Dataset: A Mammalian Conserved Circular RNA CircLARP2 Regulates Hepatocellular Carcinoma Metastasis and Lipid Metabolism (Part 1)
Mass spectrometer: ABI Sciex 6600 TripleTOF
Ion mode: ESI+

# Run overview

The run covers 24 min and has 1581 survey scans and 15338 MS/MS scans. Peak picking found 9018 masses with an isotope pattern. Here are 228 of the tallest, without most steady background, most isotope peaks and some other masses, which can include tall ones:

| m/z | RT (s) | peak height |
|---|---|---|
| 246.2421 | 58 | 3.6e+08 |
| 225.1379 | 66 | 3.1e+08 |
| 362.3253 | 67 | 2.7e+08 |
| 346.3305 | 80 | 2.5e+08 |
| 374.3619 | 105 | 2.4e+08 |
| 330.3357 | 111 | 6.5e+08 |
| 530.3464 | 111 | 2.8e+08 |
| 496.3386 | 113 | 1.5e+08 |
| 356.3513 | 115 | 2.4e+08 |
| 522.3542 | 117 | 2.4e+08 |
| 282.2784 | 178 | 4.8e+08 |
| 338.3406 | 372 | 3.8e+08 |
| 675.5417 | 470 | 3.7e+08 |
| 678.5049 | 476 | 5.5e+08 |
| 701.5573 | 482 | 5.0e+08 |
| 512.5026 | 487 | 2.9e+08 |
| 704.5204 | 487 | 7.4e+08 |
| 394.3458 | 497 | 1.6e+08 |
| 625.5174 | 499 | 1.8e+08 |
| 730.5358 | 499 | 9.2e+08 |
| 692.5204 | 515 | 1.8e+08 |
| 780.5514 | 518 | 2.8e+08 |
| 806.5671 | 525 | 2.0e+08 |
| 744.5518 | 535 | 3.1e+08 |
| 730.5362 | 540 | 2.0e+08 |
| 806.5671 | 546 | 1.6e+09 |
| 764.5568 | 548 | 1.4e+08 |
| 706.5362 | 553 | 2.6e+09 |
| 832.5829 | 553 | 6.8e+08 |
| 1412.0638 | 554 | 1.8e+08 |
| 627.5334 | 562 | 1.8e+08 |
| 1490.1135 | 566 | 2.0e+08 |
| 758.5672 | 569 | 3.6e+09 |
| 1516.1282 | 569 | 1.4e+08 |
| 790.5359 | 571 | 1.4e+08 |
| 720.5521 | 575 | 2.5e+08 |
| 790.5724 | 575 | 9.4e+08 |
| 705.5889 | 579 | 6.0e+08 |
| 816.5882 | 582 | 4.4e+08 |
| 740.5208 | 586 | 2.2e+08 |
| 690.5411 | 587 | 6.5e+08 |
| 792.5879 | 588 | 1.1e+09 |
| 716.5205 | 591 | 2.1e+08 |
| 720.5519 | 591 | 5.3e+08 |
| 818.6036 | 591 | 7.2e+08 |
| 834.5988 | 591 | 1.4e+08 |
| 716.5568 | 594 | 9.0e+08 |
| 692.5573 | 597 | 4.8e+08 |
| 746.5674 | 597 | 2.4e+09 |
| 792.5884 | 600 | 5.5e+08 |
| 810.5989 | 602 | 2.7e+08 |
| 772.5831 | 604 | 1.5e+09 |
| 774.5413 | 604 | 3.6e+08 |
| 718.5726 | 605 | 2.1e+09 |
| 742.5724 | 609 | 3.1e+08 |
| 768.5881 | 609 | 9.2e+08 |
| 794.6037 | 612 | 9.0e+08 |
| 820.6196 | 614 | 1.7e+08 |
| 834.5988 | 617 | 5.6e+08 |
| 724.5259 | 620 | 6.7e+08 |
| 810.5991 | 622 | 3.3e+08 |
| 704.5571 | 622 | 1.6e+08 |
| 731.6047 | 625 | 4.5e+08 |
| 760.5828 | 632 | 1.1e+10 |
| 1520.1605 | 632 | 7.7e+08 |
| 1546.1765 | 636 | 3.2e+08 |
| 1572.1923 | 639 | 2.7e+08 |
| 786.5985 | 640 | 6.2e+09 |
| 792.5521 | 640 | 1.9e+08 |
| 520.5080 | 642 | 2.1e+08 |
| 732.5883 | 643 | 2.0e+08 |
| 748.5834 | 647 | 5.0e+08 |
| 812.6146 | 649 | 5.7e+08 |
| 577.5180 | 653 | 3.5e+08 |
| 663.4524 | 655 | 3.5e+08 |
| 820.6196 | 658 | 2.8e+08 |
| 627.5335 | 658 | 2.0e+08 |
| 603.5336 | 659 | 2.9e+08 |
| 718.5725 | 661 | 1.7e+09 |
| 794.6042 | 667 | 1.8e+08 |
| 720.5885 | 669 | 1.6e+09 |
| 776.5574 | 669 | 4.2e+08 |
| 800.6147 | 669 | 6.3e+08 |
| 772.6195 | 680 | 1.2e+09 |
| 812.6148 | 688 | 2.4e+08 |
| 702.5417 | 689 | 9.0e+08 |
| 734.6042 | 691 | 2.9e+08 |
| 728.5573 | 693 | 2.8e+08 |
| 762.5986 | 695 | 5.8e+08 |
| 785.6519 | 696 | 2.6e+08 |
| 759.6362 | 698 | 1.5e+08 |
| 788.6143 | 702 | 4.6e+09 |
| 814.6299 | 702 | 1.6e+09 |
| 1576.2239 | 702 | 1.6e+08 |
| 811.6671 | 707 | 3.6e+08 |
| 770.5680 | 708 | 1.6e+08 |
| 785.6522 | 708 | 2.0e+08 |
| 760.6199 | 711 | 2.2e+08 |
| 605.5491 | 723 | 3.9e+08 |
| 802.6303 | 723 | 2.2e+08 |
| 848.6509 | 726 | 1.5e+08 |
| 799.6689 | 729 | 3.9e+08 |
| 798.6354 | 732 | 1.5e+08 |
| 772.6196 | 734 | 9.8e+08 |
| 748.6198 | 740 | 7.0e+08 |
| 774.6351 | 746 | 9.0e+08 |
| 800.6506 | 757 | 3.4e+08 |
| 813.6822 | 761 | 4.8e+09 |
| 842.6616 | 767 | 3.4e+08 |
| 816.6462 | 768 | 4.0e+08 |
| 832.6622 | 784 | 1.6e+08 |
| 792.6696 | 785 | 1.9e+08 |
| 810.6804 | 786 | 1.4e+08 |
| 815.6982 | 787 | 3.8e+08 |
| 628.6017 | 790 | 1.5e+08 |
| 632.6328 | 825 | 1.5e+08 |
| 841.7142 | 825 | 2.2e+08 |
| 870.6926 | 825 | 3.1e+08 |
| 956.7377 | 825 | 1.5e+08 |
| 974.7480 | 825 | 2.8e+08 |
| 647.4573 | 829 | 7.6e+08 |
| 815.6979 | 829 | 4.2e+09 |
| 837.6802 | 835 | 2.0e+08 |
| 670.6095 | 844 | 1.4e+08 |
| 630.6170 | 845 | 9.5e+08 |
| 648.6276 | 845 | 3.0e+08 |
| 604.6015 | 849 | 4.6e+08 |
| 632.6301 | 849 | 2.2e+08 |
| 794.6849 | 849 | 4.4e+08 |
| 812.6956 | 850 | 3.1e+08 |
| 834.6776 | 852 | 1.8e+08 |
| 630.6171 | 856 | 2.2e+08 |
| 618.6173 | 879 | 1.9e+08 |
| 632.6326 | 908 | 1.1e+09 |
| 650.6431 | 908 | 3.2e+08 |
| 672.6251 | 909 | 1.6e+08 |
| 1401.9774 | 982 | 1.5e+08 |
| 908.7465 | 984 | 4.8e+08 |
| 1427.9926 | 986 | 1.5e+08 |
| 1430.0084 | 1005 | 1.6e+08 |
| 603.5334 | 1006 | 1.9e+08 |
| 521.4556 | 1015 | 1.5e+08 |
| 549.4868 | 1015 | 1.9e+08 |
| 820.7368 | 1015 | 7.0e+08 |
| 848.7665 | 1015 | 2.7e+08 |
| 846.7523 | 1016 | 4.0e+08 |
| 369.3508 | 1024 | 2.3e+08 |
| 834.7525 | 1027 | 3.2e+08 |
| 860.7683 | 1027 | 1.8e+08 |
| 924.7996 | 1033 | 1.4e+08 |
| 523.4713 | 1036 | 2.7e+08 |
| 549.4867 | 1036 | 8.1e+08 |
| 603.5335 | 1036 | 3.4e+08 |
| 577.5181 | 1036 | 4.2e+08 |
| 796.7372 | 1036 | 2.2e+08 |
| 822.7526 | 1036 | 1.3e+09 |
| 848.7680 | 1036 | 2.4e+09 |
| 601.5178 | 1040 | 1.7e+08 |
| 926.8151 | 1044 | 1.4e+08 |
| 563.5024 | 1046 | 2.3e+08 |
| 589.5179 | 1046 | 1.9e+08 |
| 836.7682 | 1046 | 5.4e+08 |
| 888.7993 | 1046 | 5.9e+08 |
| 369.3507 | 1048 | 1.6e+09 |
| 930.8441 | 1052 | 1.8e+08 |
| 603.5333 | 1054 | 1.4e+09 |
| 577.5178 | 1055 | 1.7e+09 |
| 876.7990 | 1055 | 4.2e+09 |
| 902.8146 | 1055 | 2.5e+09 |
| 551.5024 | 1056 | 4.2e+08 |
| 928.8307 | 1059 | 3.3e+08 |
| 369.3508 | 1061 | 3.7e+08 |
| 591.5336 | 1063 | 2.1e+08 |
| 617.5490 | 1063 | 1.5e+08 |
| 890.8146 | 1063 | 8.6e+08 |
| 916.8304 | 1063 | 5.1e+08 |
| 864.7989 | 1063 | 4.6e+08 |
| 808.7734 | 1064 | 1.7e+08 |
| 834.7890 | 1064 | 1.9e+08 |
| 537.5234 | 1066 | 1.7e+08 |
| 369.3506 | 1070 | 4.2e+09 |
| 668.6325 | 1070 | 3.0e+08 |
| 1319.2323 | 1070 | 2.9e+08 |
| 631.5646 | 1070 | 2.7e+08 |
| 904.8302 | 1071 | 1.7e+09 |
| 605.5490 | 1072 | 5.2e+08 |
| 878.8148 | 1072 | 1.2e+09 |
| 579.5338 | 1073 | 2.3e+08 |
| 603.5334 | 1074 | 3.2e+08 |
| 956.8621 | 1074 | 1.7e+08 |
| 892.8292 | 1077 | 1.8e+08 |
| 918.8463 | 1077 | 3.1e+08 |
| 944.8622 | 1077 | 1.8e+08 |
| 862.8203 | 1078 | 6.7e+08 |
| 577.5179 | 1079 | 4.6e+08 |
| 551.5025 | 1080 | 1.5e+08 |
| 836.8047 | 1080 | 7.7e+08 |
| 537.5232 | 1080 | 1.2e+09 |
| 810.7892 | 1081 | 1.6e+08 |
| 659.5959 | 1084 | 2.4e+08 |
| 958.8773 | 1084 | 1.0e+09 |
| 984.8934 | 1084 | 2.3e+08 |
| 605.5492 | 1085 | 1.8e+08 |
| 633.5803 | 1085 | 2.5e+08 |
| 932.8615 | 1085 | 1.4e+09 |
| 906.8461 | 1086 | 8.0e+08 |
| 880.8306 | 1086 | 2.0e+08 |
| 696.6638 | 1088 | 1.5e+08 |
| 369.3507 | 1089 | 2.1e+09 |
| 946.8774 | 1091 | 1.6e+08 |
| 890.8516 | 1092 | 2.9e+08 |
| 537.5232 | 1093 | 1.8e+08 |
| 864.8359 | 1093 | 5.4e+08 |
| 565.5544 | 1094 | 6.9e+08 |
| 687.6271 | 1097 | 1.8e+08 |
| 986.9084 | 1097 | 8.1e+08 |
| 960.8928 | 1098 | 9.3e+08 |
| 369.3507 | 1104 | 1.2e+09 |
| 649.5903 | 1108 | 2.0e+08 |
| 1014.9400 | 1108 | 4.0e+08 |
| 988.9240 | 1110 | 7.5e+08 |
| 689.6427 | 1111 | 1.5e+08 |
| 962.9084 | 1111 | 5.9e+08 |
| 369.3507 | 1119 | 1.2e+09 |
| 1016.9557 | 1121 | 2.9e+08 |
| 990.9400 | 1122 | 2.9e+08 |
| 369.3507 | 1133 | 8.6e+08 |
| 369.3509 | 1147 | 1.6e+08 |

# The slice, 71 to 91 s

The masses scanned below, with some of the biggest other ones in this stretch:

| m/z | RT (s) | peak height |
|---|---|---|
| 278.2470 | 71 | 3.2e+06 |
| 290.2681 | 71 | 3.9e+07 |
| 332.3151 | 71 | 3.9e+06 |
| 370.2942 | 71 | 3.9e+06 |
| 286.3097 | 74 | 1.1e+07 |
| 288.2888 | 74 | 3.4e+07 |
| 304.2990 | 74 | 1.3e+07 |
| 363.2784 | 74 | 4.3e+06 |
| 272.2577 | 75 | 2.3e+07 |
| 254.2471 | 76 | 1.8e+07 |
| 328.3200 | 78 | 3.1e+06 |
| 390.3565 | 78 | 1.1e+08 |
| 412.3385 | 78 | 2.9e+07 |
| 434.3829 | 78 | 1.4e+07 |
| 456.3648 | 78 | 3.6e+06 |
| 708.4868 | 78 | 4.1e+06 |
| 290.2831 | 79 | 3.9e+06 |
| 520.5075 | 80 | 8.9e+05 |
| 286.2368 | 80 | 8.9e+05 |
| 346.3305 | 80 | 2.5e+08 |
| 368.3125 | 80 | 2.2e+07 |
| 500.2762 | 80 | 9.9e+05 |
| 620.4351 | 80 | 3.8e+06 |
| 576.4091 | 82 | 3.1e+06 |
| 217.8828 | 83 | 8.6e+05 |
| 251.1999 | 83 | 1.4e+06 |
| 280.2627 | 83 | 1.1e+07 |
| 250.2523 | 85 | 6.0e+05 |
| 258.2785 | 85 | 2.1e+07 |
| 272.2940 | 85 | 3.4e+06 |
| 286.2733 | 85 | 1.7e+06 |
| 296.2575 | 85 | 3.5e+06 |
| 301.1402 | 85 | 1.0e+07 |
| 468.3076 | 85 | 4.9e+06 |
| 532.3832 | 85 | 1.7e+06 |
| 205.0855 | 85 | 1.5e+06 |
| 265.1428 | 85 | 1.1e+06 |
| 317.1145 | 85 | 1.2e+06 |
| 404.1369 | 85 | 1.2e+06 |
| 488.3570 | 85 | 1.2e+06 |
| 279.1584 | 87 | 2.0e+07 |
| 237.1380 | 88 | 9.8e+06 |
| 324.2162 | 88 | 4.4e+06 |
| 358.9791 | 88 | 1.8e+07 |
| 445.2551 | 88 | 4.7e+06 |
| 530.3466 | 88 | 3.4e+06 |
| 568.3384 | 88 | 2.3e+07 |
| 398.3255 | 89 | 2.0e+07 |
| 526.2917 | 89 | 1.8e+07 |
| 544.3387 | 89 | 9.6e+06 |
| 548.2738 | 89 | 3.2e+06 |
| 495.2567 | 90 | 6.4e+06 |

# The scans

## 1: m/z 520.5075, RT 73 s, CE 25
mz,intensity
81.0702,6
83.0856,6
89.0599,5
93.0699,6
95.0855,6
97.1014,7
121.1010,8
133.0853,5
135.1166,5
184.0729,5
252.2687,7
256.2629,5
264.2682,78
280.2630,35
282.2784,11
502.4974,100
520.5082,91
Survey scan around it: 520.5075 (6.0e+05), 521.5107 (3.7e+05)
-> Level 3: Cer 18:1;O2/16:0 | C34H67NO3 | [M+H-H2O]+.

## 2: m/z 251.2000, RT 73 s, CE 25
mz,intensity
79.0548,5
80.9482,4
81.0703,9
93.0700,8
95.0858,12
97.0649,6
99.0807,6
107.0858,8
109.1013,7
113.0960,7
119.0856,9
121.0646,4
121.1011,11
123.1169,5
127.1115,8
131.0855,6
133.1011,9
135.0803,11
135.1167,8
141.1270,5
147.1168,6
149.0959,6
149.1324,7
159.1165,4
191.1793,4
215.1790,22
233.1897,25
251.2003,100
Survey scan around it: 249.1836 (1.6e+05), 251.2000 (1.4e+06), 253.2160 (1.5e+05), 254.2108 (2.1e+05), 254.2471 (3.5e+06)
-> Composition C16H27O2+; not identified further. (p = 1.00)

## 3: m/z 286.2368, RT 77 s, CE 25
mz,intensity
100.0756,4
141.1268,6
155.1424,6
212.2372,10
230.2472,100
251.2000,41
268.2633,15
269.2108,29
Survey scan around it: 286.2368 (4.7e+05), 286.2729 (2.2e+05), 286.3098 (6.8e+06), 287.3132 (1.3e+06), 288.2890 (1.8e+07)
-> Mass differences fit H2O + NH3 to 251.2000. Best ion formula, uncertain: C16H32NO3+. (p = 0.73) The spectrum may be mixed.

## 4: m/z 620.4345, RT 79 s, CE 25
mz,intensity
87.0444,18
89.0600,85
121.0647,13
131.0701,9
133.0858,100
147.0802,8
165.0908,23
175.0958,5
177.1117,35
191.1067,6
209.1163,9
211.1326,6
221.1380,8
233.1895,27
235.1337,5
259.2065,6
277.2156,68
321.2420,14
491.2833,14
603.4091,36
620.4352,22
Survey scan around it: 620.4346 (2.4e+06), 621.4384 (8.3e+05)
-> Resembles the [M+NH4]+ spectrum of Nonoxynol-9 (CCCCCCCCCc1ccc(OCCOCCOCCOCCOCCOCCOCCOCCOCCO)cc1, m/z 634.4525); the precursor differs by -CH2. So [M+NH4]+ of C32H58O10. Most simply one CH2 fewer (demethylated form or lower homolog), position undetermined. Treat the relationship as a lead only.

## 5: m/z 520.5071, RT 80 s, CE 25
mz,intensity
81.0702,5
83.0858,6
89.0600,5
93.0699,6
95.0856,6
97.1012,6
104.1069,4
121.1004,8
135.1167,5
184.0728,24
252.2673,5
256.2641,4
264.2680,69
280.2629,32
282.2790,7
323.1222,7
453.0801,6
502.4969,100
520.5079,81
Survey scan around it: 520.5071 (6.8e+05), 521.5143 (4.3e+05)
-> Fragments are those of a ceramide. Mass fits Cer 18:1;O2/16:0, C34H67NO3, as [M+H-H2O]+.

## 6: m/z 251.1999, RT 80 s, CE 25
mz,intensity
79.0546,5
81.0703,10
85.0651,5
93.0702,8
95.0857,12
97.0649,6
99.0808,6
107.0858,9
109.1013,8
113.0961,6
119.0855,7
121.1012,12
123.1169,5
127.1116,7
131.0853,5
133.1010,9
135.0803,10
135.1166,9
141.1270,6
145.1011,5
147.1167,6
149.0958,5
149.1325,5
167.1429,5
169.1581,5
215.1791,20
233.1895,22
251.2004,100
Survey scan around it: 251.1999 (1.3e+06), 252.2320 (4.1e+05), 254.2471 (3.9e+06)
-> Composition C16H27O2+; not identified further. (p = 1.00)

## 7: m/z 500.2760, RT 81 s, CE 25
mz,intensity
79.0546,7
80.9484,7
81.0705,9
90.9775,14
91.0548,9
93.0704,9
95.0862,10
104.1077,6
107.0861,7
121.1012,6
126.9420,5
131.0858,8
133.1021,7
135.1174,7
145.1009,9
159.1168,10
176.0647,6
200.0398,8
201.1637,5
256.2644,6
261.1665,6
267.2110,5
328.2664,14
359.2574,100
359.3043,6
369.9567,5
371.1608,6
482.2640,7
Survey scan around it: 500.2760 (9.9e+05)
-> lysophosphatidylethanolamine; LPE 20:5; C25H42NO7P; [M+H]+.

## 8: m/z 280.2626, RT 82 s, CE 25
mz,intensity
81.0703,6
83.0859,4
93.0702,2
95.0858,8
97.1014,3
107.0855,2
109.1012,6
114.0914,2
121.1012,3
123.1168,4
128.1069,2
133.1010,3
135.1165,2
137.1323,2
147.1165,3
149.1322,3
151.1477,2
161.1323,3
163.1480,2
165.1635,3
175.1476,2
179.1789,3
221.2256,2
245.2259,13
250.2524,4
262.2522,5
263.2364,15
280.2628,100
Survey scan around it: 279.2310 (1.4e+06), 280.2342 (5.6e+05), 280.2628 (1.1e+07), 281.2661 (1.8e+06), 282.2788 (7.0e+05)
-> Composition C18H34NO+; not identified further. (p = 0.96)

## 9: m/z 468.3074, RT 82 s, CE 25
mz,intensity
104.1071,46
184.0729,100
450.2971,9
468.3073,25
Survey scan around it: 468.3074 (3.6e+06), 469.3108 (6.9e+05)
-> lysophosphatidylcholine; LPC 14:0; C22H46NO7P; [M+H]+. The spectrum gives chain length, not branching or attachment site.

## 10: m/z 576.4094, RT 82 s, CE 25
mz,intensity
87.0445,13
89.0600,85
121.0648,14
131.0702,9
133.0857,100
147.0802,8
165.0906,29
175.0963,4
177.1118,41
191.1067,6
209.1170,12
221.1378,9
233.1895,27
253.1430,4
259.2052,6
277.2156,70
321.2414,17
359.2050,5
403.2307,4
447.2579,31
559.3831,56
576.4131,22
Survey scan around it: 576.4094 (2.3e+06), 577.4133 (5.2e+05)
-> [M+NH4]+ of C30H54O9; best candidate, uncertain: Anapoe-X-114, CC(C)(C)CC(C)(C)c1ccc(OCCOCCOCCOCCOCCOCCOCCOCCO)cc1. (p = 0.53).
Candidates for C30H54O9 [M+NH4]+, with the chance of each: 0.53 Anapoe-X-114, CC(C)(C)CC(C)(C)c1ccc(OCCOCCOCCOCCOCCOCCOCCOCCO)cc1 | 0.11 CCCCCCCCc1ccc(OCCOCCOCCOCCOCCOCCOCCOCCO)cc1 | 0.36 not listed

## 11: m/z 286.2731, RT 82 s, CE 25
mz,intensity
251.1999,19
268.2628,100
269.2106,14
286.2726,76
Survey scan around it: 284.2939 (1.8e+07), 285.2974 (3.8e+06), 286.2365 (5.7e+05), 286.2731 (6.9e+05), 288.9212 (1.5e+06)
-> Mass differences fit H2O to 268.2628. Composition C17H36NO2+; not identified further.

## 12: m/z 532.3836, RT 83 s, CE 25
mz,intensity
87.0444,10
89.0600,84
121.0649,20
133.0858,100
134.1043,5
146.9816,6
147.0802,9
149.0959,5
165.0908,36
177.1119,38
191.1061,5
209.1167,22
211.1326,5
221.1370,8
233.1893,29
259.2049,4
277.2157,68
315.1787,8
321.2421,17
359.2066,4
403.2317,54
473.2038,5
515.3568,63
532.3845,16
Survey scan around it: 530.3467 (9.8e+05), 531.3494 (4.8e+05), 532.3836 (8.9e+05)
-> [M+NH4]+ of C28H50O8, probably CC(C)(C)CC(C)(C)c1ccc(OCCOCCOCCOCCOCCOCCOCCO)cc1. (p = 0.78). Likely class: Benzene and substituted derivatives.
Candidates for C28H50O8 [M+NH4]+, with the chance of each: 0.78 CC(C)(C)CC(C)(C)c1ccc(OCCOCCOCCOCCOCCOCCOCCO)cc1 | 0.22 not listed

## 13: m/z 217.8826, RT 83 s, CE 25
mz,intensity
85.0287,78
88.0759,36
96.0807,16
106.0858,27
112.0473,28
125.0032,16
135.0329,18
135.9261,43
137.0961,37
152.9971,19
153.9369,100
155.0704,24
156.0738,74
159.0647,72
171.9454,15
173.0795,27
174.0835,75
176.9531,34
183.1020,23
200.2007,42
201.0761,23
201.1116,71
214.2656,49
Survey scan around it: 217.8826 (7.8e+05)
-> Not annotated.

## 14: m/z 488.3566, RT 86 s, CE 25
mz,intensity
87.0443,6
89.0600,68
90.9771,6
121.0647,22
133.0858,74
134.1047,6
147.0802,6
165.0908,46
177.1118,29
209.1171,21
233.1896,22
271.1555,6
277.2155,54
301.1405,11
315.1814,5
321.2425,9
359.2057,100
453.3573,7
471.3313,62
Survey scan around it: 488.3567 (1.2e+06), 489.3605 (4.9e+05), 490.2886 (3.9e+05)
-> Mass differences fit NH3 to 471.3313. [M+NH4]+ of C26H46O7, probably CC(C)(C)CC(C)(C)c1ccc(OCCOCCOCCOCCOCCOCCO)cc1. (p = 0.77). Likely class: Benzene and substituted derivatives.
Candidates for C26H46O7 [M+NH4]+, with the chance of each: 0.77 CC(C)(C)CC(C)(C)c1ccc(OCCOCCOCCOCCOCCOCCO)cc1 | 0.23 not listed

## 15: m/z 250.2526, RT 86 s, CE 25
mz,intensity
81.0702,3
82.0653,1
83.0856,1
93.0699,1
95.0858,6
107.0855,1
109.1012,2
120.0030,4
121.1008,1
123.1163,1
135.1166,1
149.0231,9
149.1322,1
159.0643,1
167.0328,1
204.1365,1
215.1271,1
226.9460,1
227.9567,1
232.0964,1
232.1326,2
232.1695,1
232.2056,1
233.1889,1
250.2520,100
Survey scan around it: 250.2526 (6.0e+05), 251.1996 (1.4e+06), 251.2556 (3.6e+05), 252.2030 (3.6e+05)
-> Elutes with scan 8, which has this ion among its fragments, so it may be a piece broken off in the ion source. From this scan alone: By mass alone: 121.1008 C9H13+, 109.1012 C8H13+, 95.0858 C7H11+, 83.0856 C6H11+, 81.0702 C6H9+.

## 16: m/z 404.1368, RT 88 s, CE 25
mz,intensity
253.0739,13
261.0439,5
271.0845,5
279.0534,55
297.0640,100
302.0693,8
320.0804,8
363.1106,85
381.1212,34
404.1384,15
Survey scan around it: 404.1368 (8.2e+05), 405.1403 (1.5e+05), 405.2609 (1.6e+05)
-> Formula candidates: C17H26NO8S+ 0.40.

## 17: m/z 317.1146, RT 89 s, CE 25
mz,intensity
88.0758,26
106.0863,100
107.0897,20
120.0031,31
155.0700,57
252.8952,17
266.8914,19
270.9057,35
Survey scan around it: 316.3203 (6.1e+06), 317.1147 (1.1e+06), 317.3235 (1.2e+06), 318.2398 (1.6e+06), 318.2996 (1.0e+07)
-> Composition C16H22KO4+; not identified further. Another ion of the same compound would help confirm this. The spectrum may be mixed.

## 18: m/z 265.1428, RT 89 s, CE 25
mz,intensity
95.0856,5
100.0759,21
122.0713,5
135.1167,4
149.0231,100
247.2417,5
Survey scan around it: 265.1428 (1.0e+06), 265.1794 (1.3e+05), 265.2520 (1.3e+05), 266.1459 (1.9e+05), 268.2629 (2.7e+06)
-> C15H21O4+; most likely C15H20O4 as [M+H]+. No structure assigned. (p = 0.92) Likely class: Benzene and substituted derivatives.

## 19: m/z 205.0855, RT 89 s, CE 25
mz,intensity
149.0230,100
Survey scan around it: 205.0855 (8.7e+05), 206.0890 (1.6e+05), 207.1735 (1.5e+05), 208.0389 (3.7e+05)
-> Composition C12H13O3+; not identified further. (p = 1.00)

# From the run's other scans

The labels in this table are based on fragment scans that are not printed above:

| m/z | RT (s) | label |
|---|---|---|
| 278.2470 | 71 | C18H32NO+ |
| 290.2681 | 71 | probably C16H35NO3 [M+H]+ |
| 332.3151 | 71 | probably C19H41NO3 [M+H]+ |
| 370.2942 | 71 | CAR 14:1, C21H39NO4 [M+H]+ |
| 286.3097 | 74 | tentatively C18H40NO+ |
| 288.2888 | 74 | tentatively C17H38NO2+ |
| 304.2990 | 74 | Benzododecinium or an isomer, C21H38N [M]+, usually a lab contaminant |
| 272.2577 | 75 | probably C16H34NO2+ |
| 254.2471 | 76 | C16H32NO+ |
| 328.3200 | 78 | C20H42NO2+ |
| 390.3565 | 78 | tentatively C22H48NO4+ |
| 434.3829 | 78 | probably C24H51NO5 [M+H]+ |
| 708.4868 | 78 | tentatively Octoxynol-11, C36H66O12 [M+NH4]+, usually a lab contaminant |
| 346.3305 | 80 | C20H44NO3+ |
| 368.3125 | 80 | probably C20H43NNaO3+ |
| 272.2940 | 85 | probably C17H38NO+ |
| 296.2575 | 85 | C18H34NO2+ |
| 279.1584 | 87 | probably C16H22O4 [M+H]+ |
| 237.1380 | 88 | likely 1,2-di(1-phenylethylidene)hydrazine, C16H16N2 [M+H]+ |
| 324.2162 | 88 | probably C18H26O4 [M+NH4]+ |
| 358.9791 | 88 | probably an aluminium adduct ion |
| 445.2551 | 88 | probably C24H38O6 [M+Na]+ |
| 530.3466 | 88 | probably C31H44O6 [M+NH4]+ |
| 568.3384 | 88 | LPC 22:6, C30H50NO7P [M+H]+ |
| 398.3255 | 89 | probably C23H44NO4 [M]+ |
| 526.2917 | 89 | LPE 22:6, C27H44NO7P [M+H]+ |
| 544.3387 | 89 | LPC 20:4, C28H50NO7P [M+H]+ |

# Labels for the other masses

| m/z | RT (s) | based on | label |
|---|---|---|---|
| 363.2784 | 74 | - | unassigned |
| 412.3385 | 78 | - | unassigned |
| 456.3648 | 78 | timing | probably [M+Na]+ of the molecule that gives 434.3829 (C24H51NO5) |
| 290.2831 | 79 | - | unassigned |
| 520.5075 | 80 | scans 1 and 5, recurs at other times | Cer 18:1;O2/16:0, C34H67NO3 [M+H-H2O]+ (perhaps background, or a peak's tail) |
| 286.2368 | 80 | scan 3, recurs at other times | tentatively C16H32NO3+ (the spectrum may be mixed) (perhaps background, or a peak's tail) |
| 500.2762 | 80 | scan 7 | LPE 20:5, C25H42NO7P [M+H]+ |
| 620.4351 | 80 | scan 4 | probably C32H58O10 [M+NH4]+ |
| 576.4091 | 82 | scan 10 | tentatively Anapoe-X-114, C30H54O9 [M+NH4]+, usually a lab contaminant |
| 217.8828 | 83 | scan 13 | unassigned |
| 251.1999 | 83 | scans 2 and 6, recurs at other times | C16H27O2+ (perhaps background, or a peak's tail) |
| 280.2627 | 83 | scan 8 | C18H34NO+ |
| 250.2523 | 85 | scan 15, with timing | probably an in-source fragment of the molecule that gives 280.2627 (C18H34NO+) |
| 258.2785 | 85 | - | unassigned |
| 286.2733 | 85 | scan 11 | probably C17H36NO2+ |
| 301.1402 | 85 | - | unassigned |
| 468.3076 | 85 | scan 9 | LPC 14:0, C22H46NO7P [M+H]+ |
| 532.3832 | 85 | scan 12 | likely CC(C)(C)CC(C)(C)c1ccc(OCCOCCOCCOCCOCCOCCOCCO)cc1, C28H50O8 [M+NH4]+, usually a lab contaminant |
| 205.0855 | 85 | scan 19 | C12H13O3+ |
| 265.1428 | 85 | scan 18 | probably C15H20O4 [M+H]+ |
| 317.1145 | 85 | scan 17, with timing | probably [M+K]+ of the molecule that gives 279.1584 (C16H22O4) |
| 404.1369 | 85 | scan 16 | unassigned |
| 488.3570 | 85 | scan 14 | likely CC(C)(C)CC(C)(C)c1ccc(OCCOCCOCCOCCOCCOCCO)cc1, C26H46O7 [M+NH4]+, usually a lab contaminant |
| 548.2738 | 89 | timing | probably [M+Na]+ of the molecule that gives 526.2917 (LPE 22:6) |
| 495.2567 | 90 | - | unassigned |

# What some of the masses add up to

- At 78 s, 2 masses probably come from one molecule, C24H51NO5: 434.3829 [M+H]+ and 456.3648 [M+Na]+.
- At 87 s, 2 masses probably come from one molecule, C16H22O4: 279.1584 [M+H]+ and 317.1145 [M+K]+.
- At 89 s, 2 masses probably come from one molecule, LPE 22:6 (C27H44NO7P): 526.2917 [M+H]+ and 548.2738 [M+Na]+.